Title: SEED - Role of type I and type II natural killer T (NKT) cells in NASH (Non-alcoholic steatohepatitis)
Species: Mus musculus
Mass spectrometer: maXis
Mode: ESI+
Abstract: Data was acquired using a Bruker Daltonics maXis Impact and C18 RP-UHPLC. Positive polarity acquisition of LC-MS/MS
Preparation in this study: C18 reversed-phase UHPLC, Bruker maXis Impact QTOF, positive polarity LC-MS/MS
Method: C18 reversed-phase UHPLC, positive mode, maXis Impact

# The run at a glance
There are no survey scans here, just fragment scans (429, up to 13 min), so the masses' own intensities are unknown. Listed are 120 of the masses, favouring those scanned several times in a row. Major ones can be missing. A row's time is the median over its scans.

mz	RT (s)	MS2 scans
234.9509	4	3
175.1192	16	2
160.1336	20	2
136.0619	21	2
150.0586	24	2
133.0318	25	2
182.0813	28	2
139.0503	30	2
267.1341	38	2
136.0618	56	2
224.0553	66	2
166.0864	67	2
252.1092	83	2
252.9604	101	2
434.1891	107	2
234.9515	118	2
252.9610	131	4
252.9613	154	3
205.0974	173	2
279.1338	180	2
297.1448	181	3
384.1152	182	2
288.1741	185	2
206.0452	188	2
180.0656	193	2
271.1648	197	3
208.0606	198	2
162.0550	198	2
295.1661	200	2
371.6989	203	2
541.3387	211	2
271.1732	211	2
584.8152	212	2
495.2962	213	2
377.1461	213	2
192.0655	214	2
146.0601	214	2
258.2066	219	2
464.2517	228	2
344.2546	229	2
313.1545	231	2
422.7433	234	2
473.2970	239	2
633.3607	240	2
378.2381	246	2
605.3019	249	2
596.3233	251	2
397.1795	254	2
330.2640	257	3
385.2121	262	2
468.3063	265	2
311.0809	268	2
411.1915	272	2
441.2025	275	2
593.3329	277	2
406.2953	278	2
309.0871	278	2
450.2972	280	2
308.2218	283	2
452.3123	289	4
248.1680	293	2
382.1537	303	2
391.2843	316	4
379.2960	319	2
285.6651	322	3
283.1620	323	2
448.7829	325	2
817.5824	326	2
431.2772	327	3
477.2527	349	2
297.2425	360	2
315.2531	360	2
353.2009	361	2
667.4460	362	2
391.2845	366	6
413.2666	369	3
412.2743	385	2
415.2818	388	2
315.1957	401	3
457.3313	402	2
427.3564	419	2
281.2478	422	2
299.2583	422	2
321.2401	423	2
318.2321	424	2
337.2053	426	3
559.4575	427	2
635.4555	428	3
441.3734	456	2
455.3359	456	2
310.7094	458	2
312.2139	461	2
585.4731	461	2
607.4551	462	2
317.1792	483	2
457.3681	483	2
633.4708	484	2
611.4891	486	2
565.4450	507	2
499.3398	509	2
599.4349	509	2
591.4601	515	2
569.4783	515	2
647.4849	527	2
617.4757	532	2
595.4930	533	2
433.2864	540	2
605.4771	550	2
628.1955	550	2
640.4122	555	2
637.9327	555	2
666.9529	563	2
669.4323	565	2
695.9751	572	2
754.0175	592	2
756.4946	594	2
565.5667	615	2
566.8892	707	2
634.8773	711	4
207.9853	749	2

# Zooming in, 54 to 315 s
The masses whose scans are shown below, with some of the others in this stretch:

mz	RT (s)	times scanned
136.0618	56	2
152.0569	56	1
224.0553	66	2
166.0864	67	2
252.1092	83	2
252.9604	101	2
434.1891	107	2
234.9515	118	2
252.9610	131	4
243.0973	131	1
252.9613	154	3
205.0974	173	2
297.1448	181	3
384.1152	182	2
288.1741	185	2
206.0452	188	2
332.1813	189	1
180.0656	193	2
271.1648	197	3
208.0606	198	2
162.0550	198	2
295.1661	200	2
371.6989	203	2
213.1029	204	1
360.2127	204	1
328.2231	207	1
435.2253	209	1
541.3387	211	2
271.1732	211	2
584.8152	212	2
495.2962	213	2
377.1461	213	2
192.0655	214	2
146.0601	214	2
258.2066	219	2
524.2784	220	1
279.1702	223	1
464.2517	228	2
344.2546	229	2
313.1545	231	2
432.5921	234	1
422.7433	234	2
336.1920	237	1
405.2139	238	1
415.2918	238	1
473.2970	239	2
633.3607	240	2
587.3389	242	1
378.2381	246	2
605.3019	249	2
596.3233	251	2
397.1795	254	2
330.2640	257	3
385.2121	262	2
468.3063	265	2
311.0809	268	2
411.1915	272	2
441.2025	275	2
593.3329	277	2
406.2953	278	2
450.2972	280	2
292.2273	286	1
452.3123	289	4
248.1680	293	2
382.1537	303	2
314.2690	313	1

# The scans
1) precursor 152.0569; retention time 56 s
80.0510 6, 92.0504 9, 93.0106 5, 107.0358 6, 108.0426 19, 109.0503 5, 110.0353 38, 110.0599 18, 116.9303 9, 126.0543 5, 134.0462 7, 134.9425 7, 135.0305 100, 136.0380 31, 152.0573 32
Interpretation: Ion formula C5H6N5O+; adduct and structure open.
Peaks: 152.0573 = precursor; 136.0380 = C5H4N4O+•; 135.0305 = C5H3N4O+ (NH3 lost); 134.0462 = C5H4N5+ (H2O lost); 110.0353 = C4H4N3O+ (CH2N2 lost); 109.0503 = C4H5N4+ (HNCO lost); 108.0426 = C4H4N4+•; 107.0358 = C4H3N4+ (CH3NO lost)

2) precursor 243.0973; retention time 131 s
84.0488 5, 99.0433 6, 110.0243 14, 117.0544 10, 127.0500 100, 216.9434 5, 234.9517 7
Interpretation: [M+H]+, C10H14N2O5, Cc1cn(C2CC(O)C(CO)O2)c(=O)[nH]c1=O, Thymidine [level 2].
Peaks: 127.0500 = C5H7N2O2+; 117.0544 = C5H9O3+; 110.0243 = C5H4NO2+; 99.0433 = C5H7O2+

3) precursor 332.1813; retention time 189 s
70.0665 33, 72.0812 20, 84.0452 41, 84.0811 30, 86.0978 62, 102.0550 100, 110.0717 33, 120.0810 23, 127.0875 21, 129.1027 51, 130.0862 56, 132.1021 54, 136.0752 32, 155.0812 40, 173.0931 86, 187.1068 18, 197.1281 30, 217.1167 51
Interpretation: Ion C14H26N3O6+, likely [M+H]+ of C14H25N3O6; structure open.
Chance of each structure for C14H25N3O6 [M+H]+: Glu-Ala-Ile, CCC(C)C(NC(=O)C(C)NC(=O)C(N)CCC(=O)O)C(=O)O 0.08; Glu-Ala-Leu, CC(C)CC(NC(=O)C(C)NC(=O)C(N)CCC(=O)O)C(=O)O 0.03; none of these 0.89
Peaks: 197.1281 = C10H17N2O2+; 173.0931 = C7H13N2O3+; 155.0812 = C7H11N2O2+; 136.0752 = C8H10NO+; 132.1021 = C6H14NO2+; 130.0862 = C6H12NO2+; 129.1027 = C6H13N2O+; 127.0875 = C6H11N2O+; 120.0810 = C8H10N+; 110.0717 = C5H8N3+; 102.0550 = C4H8NO2+; 84.0811 = C5H10N+; 84.0452 = C4H6NO+; 72.0812 = C4H10N+

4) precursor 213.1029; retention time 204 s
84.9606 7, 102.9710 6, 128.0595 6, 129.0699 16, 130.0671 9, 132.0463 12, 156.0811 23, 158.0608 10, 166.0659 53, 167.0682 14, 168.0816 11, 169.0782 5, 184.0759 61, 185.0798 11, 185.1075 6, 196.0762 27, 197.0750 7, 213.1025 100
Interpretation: Mass differences fit NH3 to 196.0762, CO to 185.1075, CH3NO to 168.0816. Candidate ion formulas, none certain: C13H13N2O+, score 0.95. If right, neutral C13H12N2O, [M+H]+. If C13H13N2O+: fragments: 196.0762 C13H10NO+, 185.1075 C12H13N2+, 184.0759 C12H10NO+, 168.0816 C12H10N+, 166.0659 C12H8N+, 158.0608 C10H8NO+, 156.0811 C11H10N+, 129.0699 C10H9+. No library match.

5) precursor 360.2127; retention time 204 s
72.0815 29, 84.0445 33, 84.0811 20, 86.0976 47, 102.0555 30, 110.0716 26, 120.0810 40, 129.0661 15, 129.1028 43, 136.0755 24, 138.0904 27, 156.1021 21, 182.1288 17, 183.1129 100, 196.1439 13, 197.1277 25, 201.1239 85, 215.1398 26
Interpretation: Tentatively Glu-Leu-Val, CC(C)CC(NC(=O)C(N)CCC(=O)O)C(=O)NC(C(=O)O)C(C)C or a related isomer (C16H29N3O6, [M+H]+).
Peaks: 215.1398 = C10H19N2O3+; 201.1239 = C9H17N2O3+; 196.1439 = C10H18N3O+; 183.1129 = C9H15N2O2+; 182.1288 = C9H16N3O+; 156.1021 = C8H14NO2+; 136.0755 = C8H10NO+; 129.1028 = C6H13N2O+; 129.0661 = C5H9N2O2+; 120.0810 = C8H10N+; 110.0716 = C5H8N3+; 102.0555 = C4H8NO2+; 84.0811 = C5H10N+; 84.0445 = C4H6NO+; 72.0815 = C4H10N+

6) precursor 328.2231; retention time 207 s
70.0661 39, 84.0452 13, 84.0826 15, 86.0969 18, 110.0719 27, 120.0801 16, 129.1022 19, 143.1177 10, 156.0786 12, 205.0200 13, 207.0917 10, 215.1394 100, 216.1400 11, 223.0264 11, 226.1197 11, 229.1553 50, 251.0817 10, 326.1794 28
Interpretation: Ion C16H30N3O4+, likely [M+H]+ of C16H29N3O4; structure open.
Chance of each structure for C16H29N3O4 [M+H]+: Ile-Pro-Val, CCC(C)C(N)C(=O)N1CCCC1C(=O)NC(C(=O)O)C(C)C 0.15; Leu-Pro-Val, CC(C)CC(N)C(=O)N1CCCC1C(=O)NC(C(=O)O)C(C)C 0.09; CCC(C)C(NC(=O)C1CCCN1C(=O)C(N)C(C)C)C(=O)O 0.08; Diprotin B, CC(C)CC(NC(=O)C1CCCN1C(=O)C(N)C(C)C)C(=O)O 0.08; none of these 0.60
Peaks: 229.1553 = C11H21N2O3+ (C5H9NO lost); 226.1197 = C10H16N3O3+; 215.1394 = C10H19N2O3+; 143.1177 = C7H15N2O+; 129.1022 = C6H13N2O+; 120.0801 = C8H10N+; 110.0719 = C5H8N3+; 86.0969 = C5H12N+; 84.0452 = C4H6NO+; 70.0661 = C4H8N+

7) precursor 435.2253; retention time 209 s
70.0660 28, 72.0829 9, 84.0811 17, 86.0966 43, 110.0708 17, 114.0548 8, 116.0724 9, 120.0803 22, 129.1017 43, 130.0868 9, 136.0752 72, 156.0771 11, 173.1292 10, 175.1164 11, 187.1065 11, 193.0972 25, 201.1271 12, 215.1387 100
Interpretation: Ion C21H31N4O6+, likely [M+H]+ of C21H30N4O6; structure open.
Chance of each structure for C21H30N4O6 [M+H]+: CC(C)C(NC(=O)C1CCCN1C(=O)C(Cc1ccc(O)cc1)NC(=O)CN)C(=O)O (in silico) 0.14; CC(C)C(NC(=O)C1CCCN1C(=O)CNC(=O)C(N)Cc1ccc(O)cc1)C(=O)O (in silico) 0.07; none of these 0.79
Peaks: 215.1387 = C10H19N2O3+; 201.1271 = C14H17O+; 193.0972 = C10H13N2O2+; 173.1292 = C8H17N2O2+; 156.0771 = C6H10N3O2+; 136.0752 = C8H10NO+; 130.0868 = C6H12NO2+; 129.1017 = C6H13N2O+; 120.0803 = C8H10N+; 114.0548 = C5H8NO2+; 110.0708 = C5H8N3+; 86.0966 = C5H12N+; 84.0811 = C5H10N+; 70.0660 = C4H8N+

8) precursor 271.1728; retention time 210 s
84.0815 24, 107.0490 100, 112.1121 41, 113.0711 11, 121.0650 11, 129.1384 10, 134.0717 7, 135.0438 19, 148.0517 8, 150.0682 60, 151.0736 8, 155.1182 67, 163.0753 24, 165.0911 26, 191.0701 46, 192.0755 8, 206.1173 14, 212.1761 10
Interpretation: Low-mass fragments fit 129.1384 C7H17N2+, 112.1121 C7H14N+, 84.0815 C5H10N+. Often a marker: 84.0815 (lysine or pipecolate immonium); isomers are possible. Formula: undetermined. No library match.

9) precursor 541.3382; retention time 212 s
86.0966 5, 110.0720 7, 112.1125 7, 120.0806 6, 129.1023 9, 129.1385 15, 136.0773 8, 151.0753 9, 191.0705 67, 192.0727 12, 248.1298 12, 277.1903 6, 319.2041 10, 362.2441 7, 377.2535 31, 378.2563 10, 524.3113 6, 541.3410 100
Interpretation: Ion C30H45N4O5+, likely [M+H]+ of C30H44N4O5; structure open.
Peaks: 541.3410 = precursor; 524.3113 = C30H42N3O5+ (NH3 lost); 362.2441 = C20H32N3O3+; 319.2041 = C21H25N3+•; 277.1903 = C16H25N2O2+; 191.0705 = C11H11O3+; 151.0753 = C9H11O2+; 129.1385 = C7H17N2+; 129.1023 = C6H13N2O+; 120.0806 = C8H10N+; 112.1125 = C7H14N+; 110.0720 = C5H8N3+; 86.0966 = C5H12N+

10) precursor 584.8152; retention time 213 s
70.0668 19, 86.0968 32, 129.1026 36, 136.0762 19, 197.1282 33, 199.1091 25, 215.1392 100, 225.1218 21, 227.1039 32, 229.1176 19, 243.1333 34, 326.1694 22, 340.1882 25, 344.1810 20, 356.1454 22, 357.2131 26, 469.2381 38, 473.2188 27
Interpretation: Low-mass fragments fit 136.0762 C8H10NO+, 129.1026 C6H13N2O+, 86.0968 C5H12N+. Often a marker: 136.0762 (tyrosine immonium), 86.0968 (leucine or isoleucine immonium); isomers are possible. Formula: undetermined. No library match.

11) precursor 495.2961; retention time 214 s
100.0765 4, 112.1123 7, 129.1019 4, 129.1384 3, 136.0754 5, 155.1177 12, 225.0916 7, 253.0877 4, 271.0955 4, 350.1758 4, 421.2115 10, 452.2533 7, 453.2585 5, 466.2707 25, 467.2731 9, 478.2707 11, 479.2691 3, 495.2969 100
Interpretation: Ion C28H39N4O4+, likely [M+H]+ of C28H38N4O4; structure open.
Chance of each structure for C28H38N4O4 [M+H]+: O=C1CC2NCCCNCCCCN(CCCN1)C(=O)CCc1ccc(O)c(c1)Oc1ccc2cc1 (in silico) 0.17; none of these 0.83
Peaks: 495.2969 = precursor; 478.2707 = C28H36N3O4+ (NH3 lost); 466.2707 = C27H36N3O4+ (CH3N lost); 452.2533 = C26H34N3O4+ (C2H5N lost); 421.2115 = C25H29N2O4+ (C3H10N2 lost); 350.1758 = C22H24NO3+; 271.0955 = C14H13N3O3+•; 225.0916 = C15H13O2+; 155.1177 = C8H15N2O+; 136.0754 = C8H10NO+; 129.1384 = C7H17N2+; 129.1019 = C6H13N2O+; 112.1123 = C7H14N+; 100.0765 = C5H10NO+

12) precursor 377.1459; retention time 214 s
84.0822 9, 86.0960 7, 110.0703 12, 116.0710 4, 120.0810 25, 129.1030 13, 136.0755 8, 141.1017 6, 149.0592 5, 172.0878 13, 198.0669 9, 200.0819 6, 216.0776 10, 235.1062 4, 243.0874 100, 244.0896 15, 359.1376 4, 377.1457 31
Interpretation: Likely Riboflavin, Cc1cc2nc3c(=O)[nH]c(=O)nc-3n(CC(O)C(O)C(O)CO)c2cc1C (C17H20N4O6, [M+H]+).
Chance of each structure for C17H20N4O6 [M+H]+: Riboflavin, Cc1cc2nc3c(=O)[nH]c(=O)nc-3n(CC(O)C(O)C(O)CO)c2cc1C 0.85; none of these 0.15
Peaks: 377.1457 = precursor; 216.0776 = C11H10N3O2+; 200.0819 = C11H10N3O+; 198.0669 = C11H8N3O+; 172.0878 = C10H10N3+; 149.0592 = C9H9O2+; 141.1017 = C7H13N2O+; 136.0755 = C8H10NO+; 129.1030 = C6H13N2O+; 120.0810 = C8H10N+; 116.0710 = C5H10NO2+; 86.0960 = C5H12N+

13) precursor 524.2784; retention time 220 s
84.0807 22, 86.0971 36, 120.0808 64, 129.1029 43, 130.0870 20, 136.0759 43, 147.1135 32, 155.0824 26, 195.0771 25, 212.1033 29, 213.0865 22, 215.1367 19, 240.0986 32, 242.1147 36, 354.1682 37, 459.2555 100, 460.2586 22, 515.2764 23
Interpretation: Low-mass fragments fit 147.1135 C6H15N2O2+, 136.0759 C8H10NO+, 130.0870 C6H12NO2+, 129.1029 C6H13N2O+, 120.0808 C8H10N+, 86.0971 C5H12N+, 84.0807 C5H10N+. Often a marker: 136.0759 (tyrosine immonium), 120.0808 (phenylalanine immonium), 86.0971 (leucine or isoleucine immonium); isomers are possible. Formula: undetermined. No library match.

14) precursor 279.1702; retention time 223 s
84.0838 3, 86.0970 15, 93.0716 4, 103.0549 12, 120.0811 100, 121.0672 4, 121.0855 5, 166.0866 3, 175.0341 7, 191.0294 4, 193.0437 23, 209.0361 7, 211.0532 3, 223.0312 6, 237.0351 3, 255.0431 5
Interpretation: Tentatively H-Leu-Phe-OH, CC(C)CC(N)C(=O)NC(Cc1ccccc1)C(=O)O or a related isomer (C15H22N2O3, [M+H]+). Class: Carboxylic acids and derivatives. This scan alone may not settle the call.
Chance of each structure for C15H22N2O3 [M+H]+: H-Leu-Phe-OH, CC(C)CC(N)C(=O)NC(Cc1ccccc1)C(=O)O 0.16; H-Ile-Phe, CCC(C)C(N)C(=O)NC(Cc1ccccc1)C(=O)O 0.09; none of these 0.75
Peaks: 120.0811 = C8H10N+; 103.0549 = C8H7+; 86.0970 = C5H12N+

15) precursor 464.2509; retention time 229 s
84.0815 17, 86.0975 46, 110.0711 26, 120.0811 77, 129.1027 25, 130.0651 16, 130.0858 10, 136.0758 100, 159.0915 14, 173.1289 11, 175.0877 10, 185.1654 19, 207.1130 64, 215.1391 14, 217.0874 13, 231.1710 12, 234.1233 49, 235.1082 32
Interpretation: Ion C22H34N5O6+, likely [M+H]+ of C22H33N5O6; structure open. Class: Polypeptides.
Chance of each structure for C22H33N5O6 [M+H]+: CC(C)CC(NC(=O)C(Cc1ccccc1)NC(=O)C(N)CC(N)=O)C(=O)NC(C)C(=O)O (in silico) 0.11; CCC(C)C(NC(=O)C(Cc1ccccc1)NC(=O)C(N)CC(N)=O)C(=O)NC(C)C(=O)O (in silico) 0.04; none of these 0.85
Peaks: 235.1082 = C12H15N2O3+; 234.1233 = C12H16N3O2+; 231.1710 = C11H23N2O3+; 215.1391 = C10H19N2O3+; 207.1130 = C11H15N2O2+; 185.1654 = C10H21N2O+; 175.0877 = C10H11N2O+; 173.1289 = C8H17N2O2+; 159.0915 = C10H11N2+; 136.0758 = C8H10NO+; 130.0858 = C6H12NO2+; 130.0651 = C9H8N+; 129.1027 = C6H13N2O+; 120.0811 = C8H10N+; 110.0711 = C5H8N3+; 86.0975 = C5H12N+; 84.0815 = C5H10N+

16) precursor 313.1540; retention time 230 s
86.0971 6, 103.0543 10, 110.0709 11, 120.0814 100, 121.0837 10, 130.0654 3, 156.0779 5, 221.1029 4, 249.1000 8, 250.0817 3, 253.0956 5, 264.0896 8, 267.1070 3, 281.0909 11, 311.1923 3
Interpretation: Likely Phe-Phe, NC(Cc1ccccc1)C(=O)NC(Cc1ccccc1)C(=O)O or a close isomer (C18H20N2O3, [M+H]+).
Peaks: 120.0814 = C8H10N+; 103.0543 = C8H7+; 86.0971 = C5H12N+

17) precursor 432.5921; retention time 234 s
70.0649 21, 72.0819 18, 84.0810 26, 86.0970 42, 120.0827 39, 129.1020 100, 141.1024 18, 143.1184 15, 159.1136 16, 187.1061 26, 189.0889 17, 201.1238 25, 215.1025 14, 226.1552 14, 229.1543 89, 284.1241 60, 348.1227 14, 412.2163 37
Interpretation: Low-mass fragments fit 143.1184 C7H15N2O+, 141.1024 C7H13N2O+, 86.0970 C5H12N+, 84.0810 C5H10N+, 70.0649 C4H8N+. Often a marker: 86.0970 (leucine or isoleucine immonium), 84.0810 (lysine or pipecolate immonium), 70.0649 (proline immonium); isomers are possible. Formula: undetermined. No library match.

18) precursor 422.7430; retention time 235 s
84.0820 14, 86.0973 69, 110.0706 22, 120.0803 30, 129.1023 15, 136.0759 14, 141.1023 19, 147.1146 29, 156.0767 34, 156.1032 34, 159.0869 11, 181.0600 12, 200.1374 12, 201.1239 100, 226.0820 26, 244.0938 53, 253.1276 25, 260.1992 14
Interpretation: Low-mass fragments fit 156.0767 C6H10N3O2+, 141.1023 C7H13N2O+, 136.0759 C8H10NO+, 129.1023 C6H13N2O+, 120.0803 C8H10N+. Often a marker: 120.0803 (phenylalanine immonium); isomers are possible. Formula: undetermined. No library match.

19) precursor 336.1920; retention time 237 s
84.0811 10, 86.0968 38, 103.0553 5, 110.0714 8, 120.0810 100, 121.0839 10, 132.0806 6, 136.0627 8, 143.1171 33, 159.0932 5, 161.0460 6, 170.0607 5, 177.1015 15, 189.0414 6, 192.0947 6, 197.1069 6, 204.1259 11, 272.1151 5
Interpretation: Tentatively Gly-Leu-Phe, CC(C)CC(NC(=O)CN)C(=O)NC(Cc1ccccc1)C(=O)O or a related isomer (C17H25N3O4, [M+H]+).
Chance of each structure for C17H25N3O4 [M+H]+: Gly-Leu-Phe, CC(C)CC(NC(=O)CN)C(=O)NC(Cc1ccccc1)C(=O)O 0.19; Leu-Gly-Phe, CC(C)CC(N)C(=O)NCC(=O)NC(Cc1ccccc1)C(=O)O 0.06; Gly-Ile-Phe, CCC(C)C(NC(=O)CN)C(=O)NC(Cc1ccccc1)C(=O)O 0.06; Gly-Phe-Leu, CC(C)CC(NC(=O)C(Cc1ccccc1)NC(=O)CN)C(=O)O 0.03; none of these 0.66
Peaks: 204.1259 = C12H16N2O+•; 170.0607 = C11H8NO+; 132.0806 = C9H10N+; 120.0810 = C8H10N+; 110.0714 = C5H8N3+; 103.0553 = C8H7+; 86.0968 = C5H12N+; 84.0811 = C5H10N+

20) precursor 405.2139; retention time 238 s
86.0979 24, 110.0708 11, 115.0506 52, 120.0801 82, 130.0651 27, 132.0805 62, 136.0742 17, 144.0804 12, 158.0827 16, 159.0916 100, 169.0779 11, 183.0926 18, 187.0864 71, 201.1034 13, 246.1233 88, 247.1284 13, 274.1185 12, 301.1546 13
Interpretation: Tentatively CCC(C)C(NC(=O)C(Cc1c[nH]c2ccccc12)NC(=O)C(N)CO)C(=O)O or a related isomer (C20H28N4O5, [M+H]+).
Chance of each structure for C20H28N4O5 [M+H]+: CCC(C)C(NC(=O)C(Cc1c[nH]c2ccccc12)NC(=O)C(N)CO)C(=O)O 0.18; CC(C)CC(NC(=O)C(Cc1c[nH]c2ccccc12)NC(=O)C(N)CO)C(=O)O 0.10; none of these 0.72
Peaks: 301.1546 = C17H21N2O3+; 274.1185 = C14H16N3O3+; 246.1233 = C13H16N3O2+; 201.1034 = C12H13N2O+; 187.0864 = C11H11N2O+; 183.0926 = C12H11N2+; 159.0916 = C10H11N2+; 144.0804 = C10H10N+; 132.0805 = C9H10N+; 130.0651 = C9H8N+; 120.0801 = C8H10N+; 115.0506 = C4H7N2O2+; 110.0708 = C5H8N3+

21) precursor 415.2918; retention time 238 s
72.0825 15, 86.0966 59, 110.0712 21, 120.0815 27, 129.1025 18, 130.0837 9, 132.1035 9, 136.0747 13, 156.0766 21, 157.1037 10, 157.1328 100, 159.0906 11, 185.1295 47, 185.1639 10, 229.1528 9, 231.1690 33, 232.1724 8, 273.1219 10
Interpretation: Tentative composition C20H39N4O5+. This spectrum alone may not be enough to confirm it.
Peaks: 185.1295 = C9H17N2O2+; 157.1328 = C8H17N2O+; 156.0766 = C6H10N3O2+; 136.0747 = C6H8N4+•; 129.1025 = C6H13N2O+; 120.0815 = C8H10N+; 110.0712 = C5H8N3+; 86.0966 = C5H12N+

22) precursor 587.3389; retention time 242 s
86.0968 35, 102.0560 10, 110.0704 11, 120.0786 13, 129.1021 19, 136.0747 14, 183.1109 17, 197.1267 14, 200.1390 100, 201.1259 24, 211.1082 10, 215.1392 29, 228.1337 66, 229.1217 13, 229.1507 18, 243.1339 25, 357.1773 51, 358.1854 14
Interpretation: Ion C26H47N6O9+, likely [M+H]+ of C26H46N6O9; structure open. Class: Carboxylic acids and derivatives.
Peaks: 357.1773 = C15H25N4O6+; 243.1339 = C11H19N2O4+; 228.1337 = C10H18N3O3+; 215.1392 = C10H19N2O3+; 211.1082 = C10H15N2O3+; 201.1259 = C12H15N3+•; 200.1390 = C9H18N3O2+; 197.1267 = C8H15N5O+•; 183.1109 = C7H13N5O+•; 136.0747 = C6H8N4+•; 129.1021 = C6H13N2O+; 102.0560 = C4H8NO2+; 86.0968 = C5H12N+

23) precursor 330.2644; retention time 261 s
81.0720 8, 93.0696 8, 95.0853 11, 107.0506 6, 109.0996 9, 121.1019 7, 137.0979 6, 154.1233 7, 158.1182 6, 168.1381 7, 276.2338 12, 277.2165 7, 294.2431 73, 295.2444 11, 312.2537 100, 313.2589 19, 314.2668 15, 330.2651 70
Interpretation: Ion C18H36NO4+, likely [M+H]+ of C18H35NO4; structure open.
Peaks: 330.2651 = precursor; 312.2537 = C18H34NO3+ (H2O lost); 294.2431 = C18H32NO2+ (2 H2O lost); 277.2165 = C18H29O2+ (2 H2O + NH3 lost); 276.2338 = C18H30NO+ (3 H2O lost); 168.1381 = C10H18NO+; 158.1182 = C8H16NO2+; 154.1233 = C9H16NO+; 121.1019 = C9H13+; 95.0853 = C7H11+; 93.0696 = C7H9+

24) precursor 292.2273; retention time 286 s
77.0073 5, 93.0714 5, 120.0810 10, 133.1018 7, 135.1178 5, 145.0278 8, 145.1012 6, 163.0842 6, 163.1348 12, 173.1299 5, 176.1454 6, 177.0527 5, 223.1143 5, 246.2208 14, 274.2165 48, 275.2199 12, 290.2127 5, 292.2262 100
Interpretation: Ion formula C18H30NO2+; adduct and structure open.
Peaks: 292.2262 = precursor; 274.2165 = C18H28NO+ (H2O lost); 163.1348 = C11H17N+•; 145.1012 = C11H13+; 135.1178 = C10H15+; 133.1018 = C10H13+; 120.0810 = C8H10N+

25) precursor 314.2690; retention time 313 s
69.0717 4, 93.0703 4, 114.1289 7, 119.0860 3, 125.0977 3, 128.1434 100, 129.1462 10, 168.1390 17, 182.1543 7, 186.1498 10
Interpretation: Ion formula C18H36NO3+; adduct and structure open.
Peaks: 186.1498 = C10H20NO2+; 182.1543 = C11H20NO+; 168.1390 = C10H18NO+; 128.1434 = C8H18N+

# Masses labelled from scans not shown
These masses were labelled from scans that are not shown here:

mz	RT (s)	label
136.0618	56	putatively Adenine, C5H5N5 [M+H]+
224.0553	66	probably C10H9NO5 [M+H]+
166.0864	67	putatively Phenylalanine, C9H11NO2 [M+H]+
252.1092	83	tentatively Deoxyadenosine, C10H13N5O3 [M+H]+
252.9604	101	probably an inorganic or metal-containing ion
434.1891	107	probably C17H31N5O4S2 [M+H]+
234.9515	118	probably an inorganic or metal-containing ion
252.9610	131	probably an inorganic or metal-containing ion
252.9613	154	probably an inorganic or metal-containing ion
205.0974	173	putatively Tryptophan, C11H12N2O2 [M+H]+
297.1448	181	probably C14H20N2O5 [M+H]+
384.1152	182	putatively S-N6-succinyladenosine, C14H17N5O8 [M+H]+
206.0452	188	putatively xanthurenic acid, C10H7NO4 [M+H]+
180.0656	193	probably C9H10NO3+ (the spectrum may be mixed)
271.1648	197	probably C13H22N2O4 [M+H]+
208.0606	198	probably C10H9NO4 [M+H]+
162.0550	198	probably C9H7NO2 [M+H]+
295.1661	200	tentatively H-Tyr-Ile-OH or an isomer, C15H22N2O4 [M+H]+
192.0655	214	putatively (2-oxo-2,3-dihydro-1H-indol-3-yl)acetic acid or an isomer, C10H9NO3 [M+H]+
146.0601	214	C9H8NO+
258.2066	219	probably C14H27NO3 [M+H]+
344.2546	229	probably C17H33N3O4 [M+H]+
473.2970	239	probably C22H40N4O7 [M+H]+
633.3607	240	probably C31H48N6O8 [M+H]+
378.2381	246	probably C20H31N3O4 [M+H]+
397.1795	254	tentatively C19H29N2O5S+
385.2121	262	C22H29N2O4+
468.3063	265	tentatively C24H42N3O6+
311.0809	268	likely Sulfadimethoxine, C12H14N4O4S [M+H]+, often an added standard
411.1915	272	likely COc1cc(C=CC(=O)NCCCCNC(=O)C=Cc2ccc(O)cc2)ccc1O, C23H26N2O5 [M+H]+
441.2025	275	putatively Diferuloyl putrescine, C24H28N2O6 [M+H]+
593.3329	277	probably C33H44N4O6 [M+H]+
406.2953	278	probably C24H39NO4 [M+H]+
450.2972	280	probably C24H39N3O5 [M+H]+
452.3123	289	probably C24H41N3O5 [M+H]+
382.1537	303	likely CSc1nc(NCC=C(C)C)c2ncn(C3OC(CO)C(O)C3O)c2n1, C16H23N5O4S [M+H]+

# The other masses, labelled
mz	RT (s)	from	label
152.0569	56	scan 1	C5H6N5O+
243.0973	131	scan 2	putatively Thymidine, C10H14N2O5 [M+H]+
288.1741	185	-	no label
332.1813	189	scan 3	probably C14H25N3O6 [M+H]+
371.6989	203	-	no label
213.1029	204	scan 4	no label
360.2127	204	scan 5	tentatively Glu-Leu-Val or an isomer, C16H29N3O6 [M+H]+
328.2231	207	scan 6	probably C16H29N3O4 [M+H]+
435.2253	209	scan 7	probably C21H30N4O6 [M+H]+
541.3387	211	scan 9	probably C30H44N4O5 [M+H]+
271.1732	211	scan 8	no label
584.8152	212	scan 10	no label
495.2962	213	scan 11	probably C28H38N4O4 [M+H]+
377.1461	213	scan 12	likely Riboflavin, C17H20N4O6 [M+H]+
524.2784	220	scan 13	no label
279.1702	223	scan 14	tentatively H-Leu-Phe-OH or an isomer, C15H22N2O3 [M+H]+
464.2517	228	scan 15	probably C22H33N5O6 [M+H]+
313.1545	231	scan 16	likely Phe-Phe or an isomer, C18H20N2O3 [M+H]+
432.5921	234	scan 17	no label
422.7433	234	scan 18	no label
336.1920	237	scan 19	tentatively Gly-Leu-Phe or an isomer, C17H25N3O4 [M+H]+
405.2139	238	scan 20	tentatively CCC(C)C(NC(=O)C(Cc1c[nH]c2ccccc12)NC(=O)C(N)CO)C(=O)O or an isomer, C20H28N4O5 [M+H]+
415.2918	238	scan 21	tentatively C20H39N4O5+
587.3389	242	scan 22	probably C26H46N6O9 [M+H]+
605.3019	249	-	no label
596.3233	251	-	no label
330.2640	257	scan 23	probably C18H35NO4 [M+H]+
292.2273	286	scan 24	C18H30NO2+
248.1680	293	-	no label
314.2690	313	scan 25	C18H36NO3+